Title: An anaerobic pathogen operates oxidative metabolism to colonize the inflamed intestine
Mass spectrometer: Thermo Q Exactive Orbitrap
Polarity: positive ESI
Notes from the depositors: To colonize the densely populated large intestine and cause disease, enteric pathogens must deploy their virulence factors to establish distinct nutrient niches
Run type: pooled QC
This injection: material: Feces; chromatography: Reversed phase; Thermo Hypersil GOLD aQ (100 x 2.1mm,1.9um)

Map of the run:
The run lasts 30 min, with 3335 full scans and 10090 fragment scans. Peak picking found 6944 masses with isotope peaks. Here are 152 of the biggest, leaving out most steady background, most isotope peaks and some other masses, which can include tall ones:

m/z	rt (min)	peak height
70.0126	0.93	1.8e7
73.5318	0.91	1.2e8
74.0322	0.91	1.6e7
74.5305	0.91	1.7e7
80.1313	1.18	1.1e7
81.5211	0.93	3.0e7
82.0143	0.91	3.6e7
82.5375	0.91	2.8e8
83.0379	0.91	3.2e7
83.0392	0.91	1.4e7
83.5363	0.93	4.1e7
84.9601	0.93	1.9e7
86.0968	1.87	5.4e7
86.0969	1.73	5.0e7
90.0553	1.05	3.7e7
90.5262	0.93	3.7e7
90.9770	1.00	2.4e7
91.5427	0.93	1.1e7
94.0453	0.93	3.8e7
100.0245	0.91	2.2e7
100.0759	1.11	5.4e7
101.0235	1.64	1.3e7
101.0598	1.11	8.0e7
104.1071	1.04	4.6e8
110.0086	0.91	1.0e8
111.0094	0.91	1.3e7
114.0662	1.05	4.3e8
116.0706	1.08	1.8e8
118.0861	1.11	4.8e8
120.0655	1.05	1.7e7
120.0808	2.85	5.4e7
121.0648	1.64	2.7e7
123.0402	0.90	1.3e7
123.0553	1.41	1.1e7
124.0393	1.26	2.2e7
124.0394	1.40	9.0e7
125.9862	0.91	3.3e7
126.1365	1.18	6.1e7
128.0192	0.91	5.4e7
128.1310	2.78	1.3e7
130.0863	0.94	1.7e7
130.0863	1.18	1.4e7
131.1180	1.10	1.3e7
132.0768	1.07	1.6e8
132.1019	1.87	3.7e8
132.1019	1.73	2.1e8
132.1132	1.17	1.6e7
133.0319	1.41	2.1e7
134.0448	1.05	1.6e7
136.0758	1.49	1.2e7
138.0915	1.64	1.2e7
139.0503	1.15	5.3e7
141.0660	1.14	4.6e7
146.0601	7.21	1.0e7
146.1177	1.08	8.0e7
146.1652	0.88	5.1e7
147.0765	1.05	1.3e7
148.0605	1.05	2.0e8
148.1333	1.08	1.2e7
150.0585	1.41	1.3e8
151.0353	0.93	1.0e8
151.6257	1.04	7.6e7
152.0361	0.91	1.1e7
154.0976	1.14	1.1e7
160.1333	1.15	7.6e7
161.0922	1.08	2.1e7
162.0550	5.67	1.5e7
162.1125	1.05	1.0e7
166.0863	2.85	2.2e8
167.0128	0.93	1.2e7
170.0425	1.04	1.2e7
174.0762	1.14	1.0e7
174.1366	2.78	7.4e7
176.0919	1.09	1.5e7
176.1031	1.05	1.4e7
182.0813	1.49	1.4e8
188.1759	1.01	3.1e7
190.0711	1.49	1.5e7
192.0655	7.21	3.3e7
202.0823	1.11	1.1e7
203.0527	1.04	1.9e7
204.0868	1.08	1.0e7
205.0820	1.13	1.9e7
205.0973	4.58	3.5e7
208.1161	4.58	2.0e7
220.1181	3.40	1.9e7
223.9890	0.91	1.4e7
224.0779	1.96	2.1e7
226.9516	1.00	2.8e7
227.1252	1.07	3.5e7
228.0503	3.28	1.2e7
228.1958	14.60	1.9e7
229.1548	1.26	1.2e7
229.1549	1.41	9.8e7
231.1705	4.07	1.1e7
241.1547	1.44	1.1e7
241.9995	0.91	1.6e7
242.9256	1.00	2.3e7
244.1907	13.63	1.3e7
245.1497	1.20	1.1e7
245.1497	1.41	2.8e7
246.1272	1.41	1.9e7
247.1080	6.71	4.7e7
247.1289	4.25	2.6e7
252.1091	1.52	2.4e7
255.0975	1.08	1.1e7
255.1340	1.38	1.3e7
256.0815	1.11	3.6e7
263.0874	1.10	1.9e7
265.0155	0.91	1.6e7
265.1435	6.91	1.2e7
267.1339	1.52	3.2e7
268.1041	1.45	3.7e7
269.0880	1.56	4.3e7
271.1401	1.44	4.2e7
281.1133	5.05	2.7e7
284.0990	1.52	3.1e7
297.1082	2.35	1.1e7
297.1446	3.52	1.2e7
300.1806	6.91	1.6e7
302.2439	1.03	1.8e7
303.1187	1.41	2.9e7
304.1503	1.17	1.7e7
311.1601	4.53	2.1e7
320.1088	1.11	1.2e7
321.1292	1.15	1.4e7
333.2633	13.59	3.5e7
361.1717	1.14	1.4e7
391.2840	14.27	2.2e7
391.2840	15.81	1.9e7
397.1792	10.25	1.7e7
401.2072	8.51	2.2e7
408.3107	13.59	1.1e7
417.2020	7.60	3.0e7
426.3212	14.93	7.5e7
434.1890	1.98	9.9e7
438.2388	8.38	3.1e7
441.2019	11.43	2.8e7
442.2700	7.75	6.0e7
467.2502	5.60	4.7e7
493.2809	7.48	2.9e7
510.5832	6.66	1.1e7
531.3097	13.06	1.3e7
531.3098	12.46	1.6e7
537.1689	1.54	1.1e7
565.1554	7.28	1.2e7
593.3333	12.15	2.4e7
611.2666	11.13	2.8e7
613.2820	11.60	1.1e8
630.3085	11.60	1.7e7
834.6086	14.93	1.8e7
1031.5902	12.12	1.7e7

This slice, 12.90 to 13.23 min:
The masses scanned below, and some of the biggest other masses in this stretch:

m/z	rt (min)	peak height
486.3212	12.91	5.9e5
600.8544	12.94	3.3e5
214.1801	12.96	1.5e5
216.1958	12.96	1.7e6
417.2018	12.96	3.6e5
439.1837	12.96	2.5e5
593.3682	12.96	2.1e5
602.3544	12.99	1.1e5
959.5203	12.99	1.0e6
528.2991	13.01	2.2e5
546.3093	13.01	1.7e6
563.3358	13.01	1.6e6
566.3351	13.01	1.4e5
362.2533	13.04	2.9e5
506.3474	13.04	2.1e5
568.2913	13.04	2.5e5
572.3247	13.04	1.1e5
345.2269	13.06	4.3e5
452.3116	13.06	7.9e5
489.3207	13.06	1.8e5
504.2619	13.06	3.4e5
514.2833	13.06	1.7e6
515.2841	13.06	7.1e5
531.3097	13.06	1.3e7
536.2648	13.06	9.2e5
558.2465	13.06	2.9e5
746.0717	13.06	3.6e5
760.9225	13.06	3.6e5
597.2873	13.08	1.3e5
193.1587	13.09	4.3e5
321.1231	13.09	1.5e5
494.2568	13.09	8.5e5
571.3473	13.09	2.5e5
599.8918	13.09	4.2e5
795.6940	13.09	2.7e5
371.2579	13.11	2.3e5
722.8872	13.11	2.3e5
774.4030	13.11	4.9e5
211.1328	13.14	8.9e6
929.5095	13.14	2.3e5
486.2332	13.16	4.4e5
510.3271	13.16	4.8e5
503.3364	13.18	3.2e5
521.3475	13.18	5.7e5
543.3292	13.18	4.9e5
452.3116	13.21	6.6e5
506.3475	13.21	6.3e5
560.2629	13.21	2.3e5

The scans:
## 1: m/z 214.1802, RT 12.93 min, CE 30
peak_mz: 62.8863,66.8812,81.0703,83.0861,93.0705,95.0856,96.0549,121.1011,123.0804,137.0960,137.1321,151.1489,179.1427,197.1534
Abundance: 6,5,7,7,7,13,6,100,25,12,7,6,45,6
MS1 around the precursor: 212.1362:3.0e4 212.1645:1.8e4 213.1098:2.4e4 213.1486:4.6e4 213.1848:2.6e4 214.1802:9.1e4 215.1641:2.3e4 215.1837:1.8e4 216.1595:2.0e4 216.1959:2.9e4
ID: Ion formula C12H24NO2+; adduct and structure open. Estimated probability 1.00.
Peaks: 81.0703: C6H9+ (loss of C6H15NO2) | 83.0861: C6H11+ (loss of C6H13NO2) | 93.0705: C7H9+ | 95.0856: C7H11+ (loss of C5H13NO2) | 121.1011: C9H13+ | 137.0960: C9H13O+ | 137.1321: C10H17+ (loss of C2H7NO2) | 151.1489: C11H19+ (loss of CH5NO2) | 179.1427: C12H19O+ (loss of H2O + NH3) | 197.1534: C12H21O2+ (loss of NH3)

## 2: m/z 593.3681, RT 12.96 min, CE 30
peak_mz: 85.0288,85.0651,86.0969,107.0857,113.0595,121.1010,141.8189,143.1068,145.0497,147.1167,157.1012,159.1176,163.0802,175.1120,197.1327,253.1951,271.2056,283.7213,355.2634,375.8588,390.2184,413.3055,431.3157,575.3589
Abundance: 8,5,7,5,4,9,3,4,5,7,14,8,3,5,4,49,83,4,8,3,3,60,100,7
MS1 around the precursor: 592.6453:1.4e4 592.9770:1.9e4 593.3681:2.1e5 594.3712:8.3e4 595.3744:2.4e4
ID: Ion formula C33H53O9+; adduct and structure open. Estimated probability 1.00.
Peaks: 85.0288: C4H5O2+ | 85.0651: C5H9O+ | 107.0857: C8H11+ | 113.0595: C6H9O2+ | 121.1010: C9H13+ | 145.0497: C6H9O4+ | 147.1167: C11H15+ | 157.1012: C12H13+ | 159.1176: C12H15+ | 175.1120: C12H15O+ | 197.1327: C15H17+ | 253.1951: C19H25+ | 271.2056: C19H27O+ | 355.2634: C24H35O2+ | 413.3055: C27H41O3+ (loss of C6H12O6) | 431.3157: C27H43O4+ (loss of C6H10O5) | 575.3589: C33H51O8+ (loss of H2O)

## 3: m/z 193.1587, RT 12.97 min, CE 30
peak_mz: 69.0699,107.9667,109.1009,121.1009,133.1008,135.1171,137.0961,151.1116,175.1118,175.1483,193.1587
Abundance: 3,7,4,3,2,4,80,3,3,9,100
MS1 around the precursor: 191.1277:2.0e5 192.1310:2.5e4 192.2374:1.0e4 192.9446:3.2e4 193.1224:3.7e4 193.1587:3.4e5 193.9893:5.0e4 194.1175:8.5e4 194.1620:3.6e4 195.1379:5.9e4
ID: C13H21O+; most likely C13H20O as [M+H]+. No structure assigned. Estimated probability 0.79.
Peaks: 109.1009: C8H13+ (loss of C5H8O) | 135.1171: C10H15+ (loss of C3H6O) | 137.0961: C9H13O+ (loss of C4H8) | 175.1483: C13H19+ (loss of H2O) | 193.1587: C13H21O+ precursor
Chance of each structure for C13H20O [M+H]+: Ionone, CC(=O)C=CC1C(C)=CCCC1(C)C, p=0.24 | 3,5,5-trimethyl-6-(2-methylprop-1-enyl)cyclohex-3-en-1-one, CC(C)=CC1C(=O)CC(C)=CC1(C)C, p=0.04 | something else, p=0.72

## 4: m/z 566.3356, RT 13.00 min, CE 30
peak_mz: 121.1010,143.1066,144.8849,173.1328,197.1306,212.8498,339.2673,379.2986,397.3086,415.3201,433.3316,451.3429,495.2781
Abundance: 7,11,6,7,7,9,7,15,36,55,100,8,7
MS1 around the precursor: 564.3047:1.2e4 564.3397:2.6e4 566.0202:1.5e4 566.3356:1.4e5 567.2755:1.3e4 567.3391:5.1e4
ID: Candidate ion formulas, none certain: C27H54NO7P2+, score 0.16. Low-mass fragments fit 173.1328 C13H17+, 143.1066 C8H15O2+, 121.1010 C9H13+.

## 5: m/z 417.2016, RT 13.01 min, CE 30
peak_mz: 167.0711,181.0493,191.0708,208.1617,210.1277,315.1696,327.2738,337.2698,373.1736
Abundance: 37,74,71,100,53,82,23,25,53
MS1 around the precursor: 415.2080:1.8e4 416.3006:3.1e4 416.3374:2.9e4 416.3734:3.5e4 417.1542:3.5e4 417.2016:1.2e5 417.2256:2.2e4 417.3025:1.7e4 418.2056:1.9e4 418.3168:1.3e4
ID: Best ion formula, uncertain: C22H29N2O6+. This scan alone may not settle the call. Estimated probability 0.74.
Peaks: 167.0711: C9H11O3+ | 181.0493: C9H9O4+ | 191.0708: C11H11O3+ | 210.1277: C15H16N+ | 315.1696: C18H23N2O3+ (loss of C4H6O3)

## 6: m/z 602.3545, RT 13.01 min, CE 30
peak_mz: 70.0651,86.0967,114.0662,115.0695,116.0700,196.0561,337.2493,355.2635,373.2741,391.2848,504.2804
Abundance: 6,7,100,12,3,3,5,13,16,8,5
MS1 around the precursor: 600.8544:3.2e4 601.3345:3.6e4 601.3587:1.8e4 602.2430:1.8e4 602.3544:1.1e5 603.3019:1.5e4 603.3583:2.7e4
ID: Candidate ion formulas, none certain: C31H48N5O7+, score 0.26. Low-mass fragments fit 114.0662 C4H8N3O+, 86.0967 C5H12N+, 70.0651 C4H8N+.

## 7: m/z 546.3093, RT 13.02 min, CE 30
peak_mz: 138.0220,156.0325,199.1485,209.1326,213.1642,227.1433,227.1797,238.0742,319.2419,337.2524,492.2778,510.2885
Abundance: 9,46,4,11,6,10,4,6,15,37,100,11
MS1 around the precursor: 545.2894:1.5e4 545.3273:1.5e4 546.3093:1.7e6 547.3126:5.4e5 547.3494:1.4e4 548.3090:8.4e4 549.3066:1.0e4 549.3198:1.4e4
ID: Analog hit: Cys-CA | CC(CCC(=O)NC(CS)C(=O)O)C1CCC2C3C(O)CC4CC(O)CCC4(C)C3CC(O)C12C | [M+H]+ | delta +34.0055 | +H2O2. Formula C27H47NO8S, [M+H]+. Suggests two hydroxyls across a double bond. The scaffold is a hypothesis.
Peaks: 156.0325: C3H10NO4S+ | 199.1485: C15H19+ | 209.1326: C16H17+ | 213.1642: C16H21+ | 227.1433: C16H19O+ | 227.1797: C17H23+ | 238.0742: C8H16NO5S+ | 319.2419: C24H31+ | 337.2524: C24H33O+ | 492.2778: C27H42NO5S+ (loss of 3 H2O) | 510.2885: C27H44NO6S+ (loss of 2 H2O)

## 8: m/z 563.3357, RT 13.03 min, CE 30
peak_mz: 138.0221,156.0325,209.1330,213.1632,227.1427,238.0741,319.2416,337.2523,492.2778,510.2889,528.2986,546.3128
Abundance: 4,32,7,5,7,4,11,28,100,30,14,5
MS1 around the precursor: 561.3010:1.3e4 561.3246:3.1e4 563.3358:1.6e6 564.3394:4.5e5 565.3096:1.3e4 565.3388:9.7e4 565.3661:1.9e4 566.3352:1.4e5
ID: Appears at about the same time as scan 7, and the two masses fit one molecule, C27H47NO8S, as [M+H]+ there and [M+NH4]+ here. So this ion is probably C27H51N2O8S+.
Peaks: 156.0325: C3H10NO4S+ | 213.1632: C16H21+ | 227.1427: C16H19O+ | 238.0741: C8H16NO5S+ | 492.2778: C27H42NO5S+ | 510.2889: C27H44NO6S+ (loss of 2 H2O + NH3) | 528.2986: C27H46NO7S+ (loss of H2O + NH3)

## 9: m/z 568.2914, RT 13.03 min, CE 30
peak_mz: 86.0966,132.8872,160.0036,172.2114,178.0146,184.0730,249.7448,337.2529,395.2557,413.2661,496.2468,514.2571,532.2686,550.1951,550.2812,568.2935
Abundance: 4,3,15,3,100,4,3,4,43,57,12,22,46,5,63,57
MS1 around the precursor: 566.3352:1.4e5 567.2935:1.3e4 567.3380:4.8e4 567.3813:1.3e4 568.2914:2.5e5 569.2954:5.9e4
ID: Appears at about the same time as scan 7, and the two masses fit one molecule, C27H47NO8S, as [M+H]+ there and [M+Na]+ here. [M+Na]+ of C27H47NO8S; best candidate, uncertain: CC(CCC(=O)NC(CO)CS(=O)(=O)O)C1CCC2C3C(O)CC4CC(O)CCC4(C)C3CC(O)C12C. Estimated probability 0.70.
Peaks: 86.0966: C5H12N+ | 413.2661: C24H38NaO4+ (loss of C3H9NO4S) | 496.2468: C24H41NaO7S+• | 550.2812: C27H45NNaO7S+ (loss of H2O) | 568.2935: C27H47NNaO8S+ precursor
Chance of each structure for C27H47NO8S [M+Na]+: CC(CCC(=O)NC(CO)CS(=O)(=O)O)C1CCC2C3C(O)CC4CC(O)CCC4(C)C3CC(O)C12C, p=0.70 | something else, p=0.30

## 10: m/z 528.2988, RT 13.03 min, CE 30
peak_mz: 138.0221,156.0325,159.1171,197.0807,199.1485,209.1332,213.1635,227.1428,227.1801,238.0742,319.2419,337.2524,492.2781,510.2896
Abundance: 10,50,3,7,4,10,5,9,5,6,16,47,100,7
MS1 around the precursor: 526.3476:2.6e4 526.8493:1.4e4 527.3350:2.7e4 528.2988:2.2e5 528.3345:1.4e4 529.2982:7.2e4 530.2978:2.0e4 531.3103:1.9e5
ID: Comes out with scan 7, and together they fit one molecule, C27H47NO8S, as [M+H]+ there and [M+H-H2O]+ here. The ion is then C27H46NO7S+.
Peaks: 156.0325: C3H10NO4S+ | 159.1171: C12H15+ | 199.1485: C15H19+ | 209.1332: C16H17+ | 213.1635: C16H21+ | 227.1428: C16H19O+ | 227.1801: C17H23+ | 238.0742: C8H16NO5S+ | 319.2419: C24H31+ | 337.2524: C24H33O+ | 492.2781: C27H42NO5S+ (loss of 2 H2O)

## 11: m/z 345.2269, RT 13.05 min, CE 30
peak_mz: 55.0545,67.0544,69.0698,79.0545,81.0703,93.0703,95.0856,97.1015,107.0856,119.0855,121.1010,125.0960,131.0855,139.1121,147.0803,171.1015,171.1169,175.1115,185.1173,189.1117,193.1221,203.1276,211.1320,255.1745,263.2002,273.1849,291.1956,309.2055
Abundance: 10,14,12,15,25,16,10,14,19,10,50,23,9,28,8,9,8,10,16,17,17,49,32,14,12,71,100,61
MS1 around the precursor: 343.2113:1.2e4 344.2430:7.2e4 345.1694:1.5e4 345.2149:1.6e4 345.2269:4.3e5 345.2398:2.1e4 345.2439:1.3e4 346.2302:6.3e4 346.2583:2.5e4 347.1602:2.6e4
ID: C18H33O6+; most likely C18H32O6 as [M+H]+. No structure assigned. Estimated probability 0.97.
Peaks: 55.0545: C4H7+ | 67.0544: C5H7+ | 69.0698: C5H9+ | 79.0545: C6H7+ | 81.0703: C6H9+ | 93.0703: C7H9+ | 95.0856: C7H11+ | 97.1015: C7H13+ | 107.0856: C8H11+ | 119.0855: C9H11+ | 121.1010: C9H13+ | 125.0960: C8H13O+ | 131.0855: C10H11+ | 139.1121: C9H15O+ | 147.0803: C10H11O+ | 171.1015: C9H15O3+ (loss of C9H18O3) | 171.1169: C13H15+ | 175.1115: C12H15O+ | 185.1173: C10H17O3+ (loss of C8H16O3) | 189.1117: C9H17O4+ (loss of C9H16O2) | 203.1276: C10H19O4+ (loss of C8H14O2) | 255.1745: C18H23O+ | 263.2002: C17H27O2+ | 273.1849: C18H25O2+ | 291.1956: C18H27O3+ (loss of 3 H2O) | 309.2055: C18H29O4+ (loss of 2 H2O)
Chance of each structure for C18H32O6 [M+H]+: delta14-9-PhytoF, CCC(O)C=CC(O)C1CC(O)C(CCCCCCCC(=O)O)O1, p=0.11 | FA 18:2+4O, CCC(O)C1CC(O)C(C=CC(O)CCCCCCCC(=O)O)O1, p=0.08 | delta10-13-PhytoF, CCC1OC(C(O)C=CC(O)CCCCCCCC(=O)O)CC1O, p=0.06 | delta14-10-PhytoF, CCC(O)C=CC1OC(C(O)CCCCCCCC(=O)O)CC1O, p=0.04 | something else, p=0.71

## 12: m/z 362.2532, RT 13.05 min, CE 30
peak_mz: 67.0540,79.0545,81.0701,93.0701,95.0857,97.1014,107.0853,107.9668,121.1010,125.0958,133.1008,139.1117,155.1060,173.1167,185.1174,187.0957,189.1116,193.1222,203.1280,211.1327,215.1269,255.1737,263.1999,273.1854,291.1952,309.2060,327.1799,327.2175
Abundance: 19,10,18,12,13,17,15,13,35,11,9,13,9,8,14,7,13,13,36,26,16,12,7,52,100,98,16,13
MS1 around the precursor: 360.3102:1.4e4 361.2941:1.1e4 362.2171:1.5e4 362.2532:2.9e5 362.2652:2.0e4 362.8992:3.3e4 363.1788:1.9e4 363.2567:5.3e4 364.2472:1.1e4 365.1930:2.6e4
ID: Appears at about the same time as scan 11, and together they fit one molecule, C18H32O6, as [M+H]+ there and [M+NH4]+ here. The ion is then C18H36NO6+.
Peaks: 67.0540: C5H7+ | 79.0545: C6H7+ | 81.0701: C6H9+ | 93.0701: C7H9+ | 95.0857: C7H11+ | 97.1014: C7H13+ | 107.0853: C8H11+ | 121.1010: C9H13+ | 125.0958: C8H13O+ | 133.1008: C10H13+ | 139.1117: C9H15O+ | 155.1060: C9H15O2+ | 173.1167: C9H17O3+ (loss of C9H19NO3) | 185.1174: C10H17O3+ (loss of C8H19NO3) | 187.0957: C9H15O4+ (loss of C9H21NO2) | 189.1116: C9H17O4+ (loss of C9H19NO2) | 193.1222: C12H17O2+ | 203.1280: C10H19O4+ (loss of C8H17NO2) | 263.1999: C17H27O2+ | 273.1854: C18H25O2+ | 291.1952: C18H27O3+ | 309.2060: C18H29O4+ (loss of 2 H2O + NH3) | 327.2175: C18H31O5+ (loss of H2O + NH3)

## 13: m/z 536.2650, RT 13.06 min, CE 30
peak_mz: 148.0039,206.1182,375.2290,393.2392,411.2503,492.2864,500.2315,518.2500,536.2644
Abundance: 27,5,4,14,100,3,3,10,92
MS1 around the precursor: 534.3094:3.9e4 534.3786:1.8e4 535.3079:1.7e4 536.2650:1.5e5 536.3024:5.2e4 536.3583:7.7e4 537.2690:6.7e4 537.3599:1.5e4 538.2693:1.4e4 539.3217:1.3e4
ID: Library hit: CC(CCC(=O)NCCS(=O)(=O)O)C1CCC2C3C(O)CC4CC(=O)CCC4(C)C3CC(O)C12C; C26H43NO7S; [M+Na]+. No standard was run, so an isomer is possible.
Peaks: 411.2503: C24H36NaO4+ (loss of C2H7NO3S) | 536.2644: C26H43NNaO7S+ precursor

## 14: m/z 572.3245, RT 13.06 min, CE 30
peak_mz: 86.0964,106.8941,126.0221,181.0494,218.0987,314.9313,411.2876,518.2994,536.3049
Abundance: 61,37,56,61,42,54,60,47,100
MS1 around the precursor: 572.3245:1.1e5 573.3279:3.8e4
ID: Best ion formula, uncertain: C29H50NO8S+. Estimated probability 0.51.
Peaks: 86.0964: C5H12N+ | 126.0221: C2H8NO3S+ | 181.0494: C9H9O4+ | 536.3049: C29H46NO6S+ (loss of 2 H2O)

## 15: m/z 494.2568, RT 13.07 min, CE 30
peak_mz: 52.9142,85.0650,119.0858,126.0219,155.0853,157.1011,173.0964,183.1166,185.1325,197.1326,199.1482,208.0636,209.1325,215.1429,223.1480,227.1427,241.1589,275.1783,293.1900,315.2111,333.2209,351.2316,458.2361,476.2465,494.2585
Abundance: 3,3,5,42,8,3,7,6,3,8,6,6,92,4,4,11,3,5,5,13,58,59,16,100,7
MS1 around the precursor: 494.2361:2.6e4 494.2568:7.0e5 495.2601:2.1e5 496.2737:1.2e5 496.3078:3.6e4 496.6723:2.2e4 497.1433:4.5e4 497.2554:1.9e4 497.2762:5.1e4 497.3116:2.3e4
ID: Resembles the [M+H-2H2O]+ spectrum of Taurocholic acid (CC(CCC(O)=NCCS(=O)(=O)O)C1CCC2C3C(O)CC4CC(O)CCC4(C)C3CC(O)C12C, m/z 480.2778); the precursor differs by +O -H2. Ion formula C26H40NO6S+. The link is tentative.
Peaks: 85.0650: C5H9O+ | 119.0858: C9H11+ | 126.0219: C2H8NO3S+ | 157.1011: C12H13+ | 173.0964: C12H13O+ | 183.1166: C14H15+ | 185.1325: C14H17+ | 197.1326: C15H17+ | 199.1482: C15H19+ | 208.0636: C7H14NO4S+ | 209.1325: C16H17+ | 215.1429: C15H19O+ | 223.1480: C17H19+ | 227.1427: C16H19O+ | 241.1589: C17H21O+ | 333.2209: C24H29O+ | 351.2316: C24H31O2+ | 476.2465: C26H38NO5S+ (loss of H2O) | 494.2585: C26H40NO6S+ precursor

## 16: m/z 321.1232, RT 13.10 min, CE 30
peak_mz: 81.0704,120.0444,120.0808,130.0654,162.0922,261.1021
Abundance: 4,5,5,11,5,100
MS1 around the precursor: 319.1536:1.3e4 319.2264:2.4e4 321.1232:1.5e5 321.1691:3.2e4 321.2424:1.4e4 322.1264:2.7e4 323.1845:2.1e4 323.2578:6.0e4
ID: C19H17N2O3+; most likely C19H16N2O3 as [M+H]+. No structure assigned. Estimated probability 0.89.
Peaks: 81.0704: C6H9+ | 120.0444: C7H6NO+ | 120.0808: C8H10N+ | 130.0654: C9H8N+ (loss of C10H9NO3) | 162.0922: C10H12NO+ (loss of C9H5NO2) | 261.1021: C17H13N2O+ (loss of C2H4O2)
Chance of each structure for C19H16N2O3 [M+H]+: CC(=O)CC1(O)c2cc(C)ccc2-n2c1nc1ccccc1c2=O, p=0.28 | something else, p=0.72

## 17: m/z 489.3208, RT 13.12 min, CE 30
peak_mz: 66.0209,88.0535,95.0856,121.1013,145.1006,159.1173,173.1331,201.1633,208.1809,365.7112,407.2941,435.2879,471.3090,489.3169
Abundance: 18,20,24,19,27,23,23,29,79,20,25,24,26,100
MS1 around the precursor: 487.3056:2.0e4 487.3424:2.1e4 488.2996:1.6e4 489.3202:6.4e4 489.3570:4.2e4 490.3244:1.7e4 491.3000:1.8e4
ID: Low-mass fragments fit 173.1331 C13H17+, 159.1173 C12H15+, 121.1013 C9H13+, 95.0856 C7H11+.

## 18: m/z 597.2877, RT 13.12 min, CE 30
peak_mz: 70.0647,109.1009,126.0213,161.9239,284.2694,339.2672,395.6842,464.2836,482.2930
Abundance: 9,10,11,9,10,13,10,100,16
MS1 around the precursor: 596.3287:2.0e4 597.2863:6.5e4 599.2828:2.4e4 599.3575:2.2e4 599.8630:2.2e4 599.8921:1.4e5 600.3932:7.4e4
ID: Best ion formula, uncertain: C26H49N2O9S2+.

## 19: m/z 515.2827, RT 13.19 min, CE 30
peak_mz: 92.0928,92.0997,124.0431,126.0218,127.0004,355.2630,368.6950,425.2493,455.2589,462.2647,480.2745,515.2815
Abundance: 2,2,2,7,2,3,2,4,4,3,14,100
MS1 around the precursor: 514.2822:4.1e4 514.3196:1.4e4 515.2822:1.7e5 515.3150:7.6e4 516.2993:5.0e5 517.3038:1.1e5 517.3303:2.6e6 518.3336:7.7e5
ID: Ion formula C24H44NaO10+; adduct and structure open. This ion alone may not settle the call.

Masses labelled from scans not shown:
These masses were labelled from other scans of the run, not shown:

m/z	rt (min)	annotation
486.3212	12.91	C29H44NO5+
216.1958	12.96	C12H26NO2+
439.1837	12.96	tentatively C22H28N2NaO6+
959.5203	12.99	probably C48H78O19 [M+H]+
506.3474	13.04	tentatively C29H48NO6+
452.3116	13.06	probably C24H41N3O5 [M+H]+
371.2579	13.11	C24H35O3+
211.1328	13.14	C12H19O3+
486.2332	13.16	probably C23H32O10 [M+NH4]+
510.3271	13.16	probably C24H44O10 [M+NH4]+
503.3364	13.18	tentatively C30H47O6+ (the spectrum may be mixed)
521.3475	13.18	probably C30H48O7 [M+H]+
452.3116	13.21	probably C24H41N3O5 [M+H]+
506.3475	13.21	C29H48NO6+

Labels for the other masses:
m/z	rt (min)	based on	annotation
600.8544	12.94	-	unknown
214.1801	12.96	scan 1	C12H24NO2+
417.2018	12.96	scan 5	tentatively C22H29N2O6+
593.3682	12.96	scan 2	C33H53O9+
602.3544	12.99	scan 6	unknown
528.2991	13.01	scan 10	C27H46NO7S+
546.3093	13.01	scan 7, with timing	probably [M+H]+ of the molecule that gives 568.2913 (C27H47NO8S)
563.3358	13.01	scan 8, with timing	probably [M+NH4]+ of the molecule that gives 568.2913 (C27H47NO8S)
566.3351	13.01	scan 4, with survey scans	probably an isotope peak of 563.3358
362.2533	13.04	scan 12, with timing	probably [M+NH4]+ of the molecule that gives 345.2269 (C18H32O6)
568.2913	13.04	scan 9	tentatively CC(CCC(=O)NC(CO)CS(=O)(=O)O)C1CCC2C3C(O)CC4CC(O)CCC4(C)C3CC(O)C12C, C27H47NO8S [M+Na]+
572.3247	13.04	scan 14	tentatively C29H50NO8S+
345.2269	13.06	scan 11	probably C18H32O6 [M+H]+
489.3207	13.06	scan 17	unknown
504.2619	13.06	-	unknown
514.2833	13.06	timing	probably [M+H]+ of the molecule that gives 536.2648 (C26H43NO7S)
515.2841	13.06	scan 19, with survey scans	probably an isotope peak of 514.2833, and not the ion that its scan alone suggests
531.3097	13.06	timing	probably [M+NH4]+ of the molecule that gives 536.2648 (C26H43NO7S)
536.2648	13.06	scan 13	putatively CC(CCC(=O)NCCS(=O)(=O)O)C1CCC2C3C(O)CC4CC(=O)CCC4(C)C3CC(O)C12C, C26H43NO7S [M+Na]+
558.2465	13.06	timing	probably [M+2Na-H]+ of the molecule that gives 536.2648 (C26H43NO7S)
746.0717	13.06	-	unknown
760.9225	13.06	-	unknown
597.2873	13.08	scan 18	tentatively C26H49N2O9S2+
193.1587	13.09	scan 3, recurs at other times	probably C13H20O [M+H]+ (perhaps background, or a peak's tail)
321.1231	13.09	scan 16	probably C19H16N2O3 [M+H]+
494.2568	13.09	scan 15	C26H40NO6S+
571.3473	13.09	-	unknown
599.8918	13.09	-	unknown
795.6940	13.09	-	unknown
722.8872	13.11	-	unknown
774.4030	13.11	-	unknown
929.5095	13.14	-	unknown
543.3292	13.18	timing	probably [M+Na]+ of the molecule that gives 521.3475 (C30H48O7)
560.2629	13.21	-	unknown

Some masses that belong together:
- At 13.04 min, 3 masses probably come from one molecule, tentatively CC(CCC(=O)NC(CO)CS(=O)(=O)O)C1CCC2C3C(O)CC4CC(O)CCC4(C)C3CC(O)C12C (C27H47NO8S): 568.2913 [M+Na]+, 546.3093 [M+H]+ and 563.3358 [M+NH4]+.
- At 13.06 min, 4 masses probably come from one molecule, putatively CC(CCC(=O)NCCS(=O)(=O)O)C1CCC2C3C(O)CC4CC(=O)CCC4(C)C3CC(O)C12C (C26H43NO7S): 536.2648 [M+Na]+, 514.2833 [M+H]+, 531.3097 [M+NH4]+ and 558.2465 [M+2Na-H]+.
- At 13.06 min, 2 masses probably come from one molecule, C18H32O6: 345.2269 [M+H]+ and 362.2533 [M+NH4]+.
- At 13.18 min, 2 masses probably come from one molecule, C30H48O7: 521.3475 [M+H]+ and 543.3292 [M+Na]+.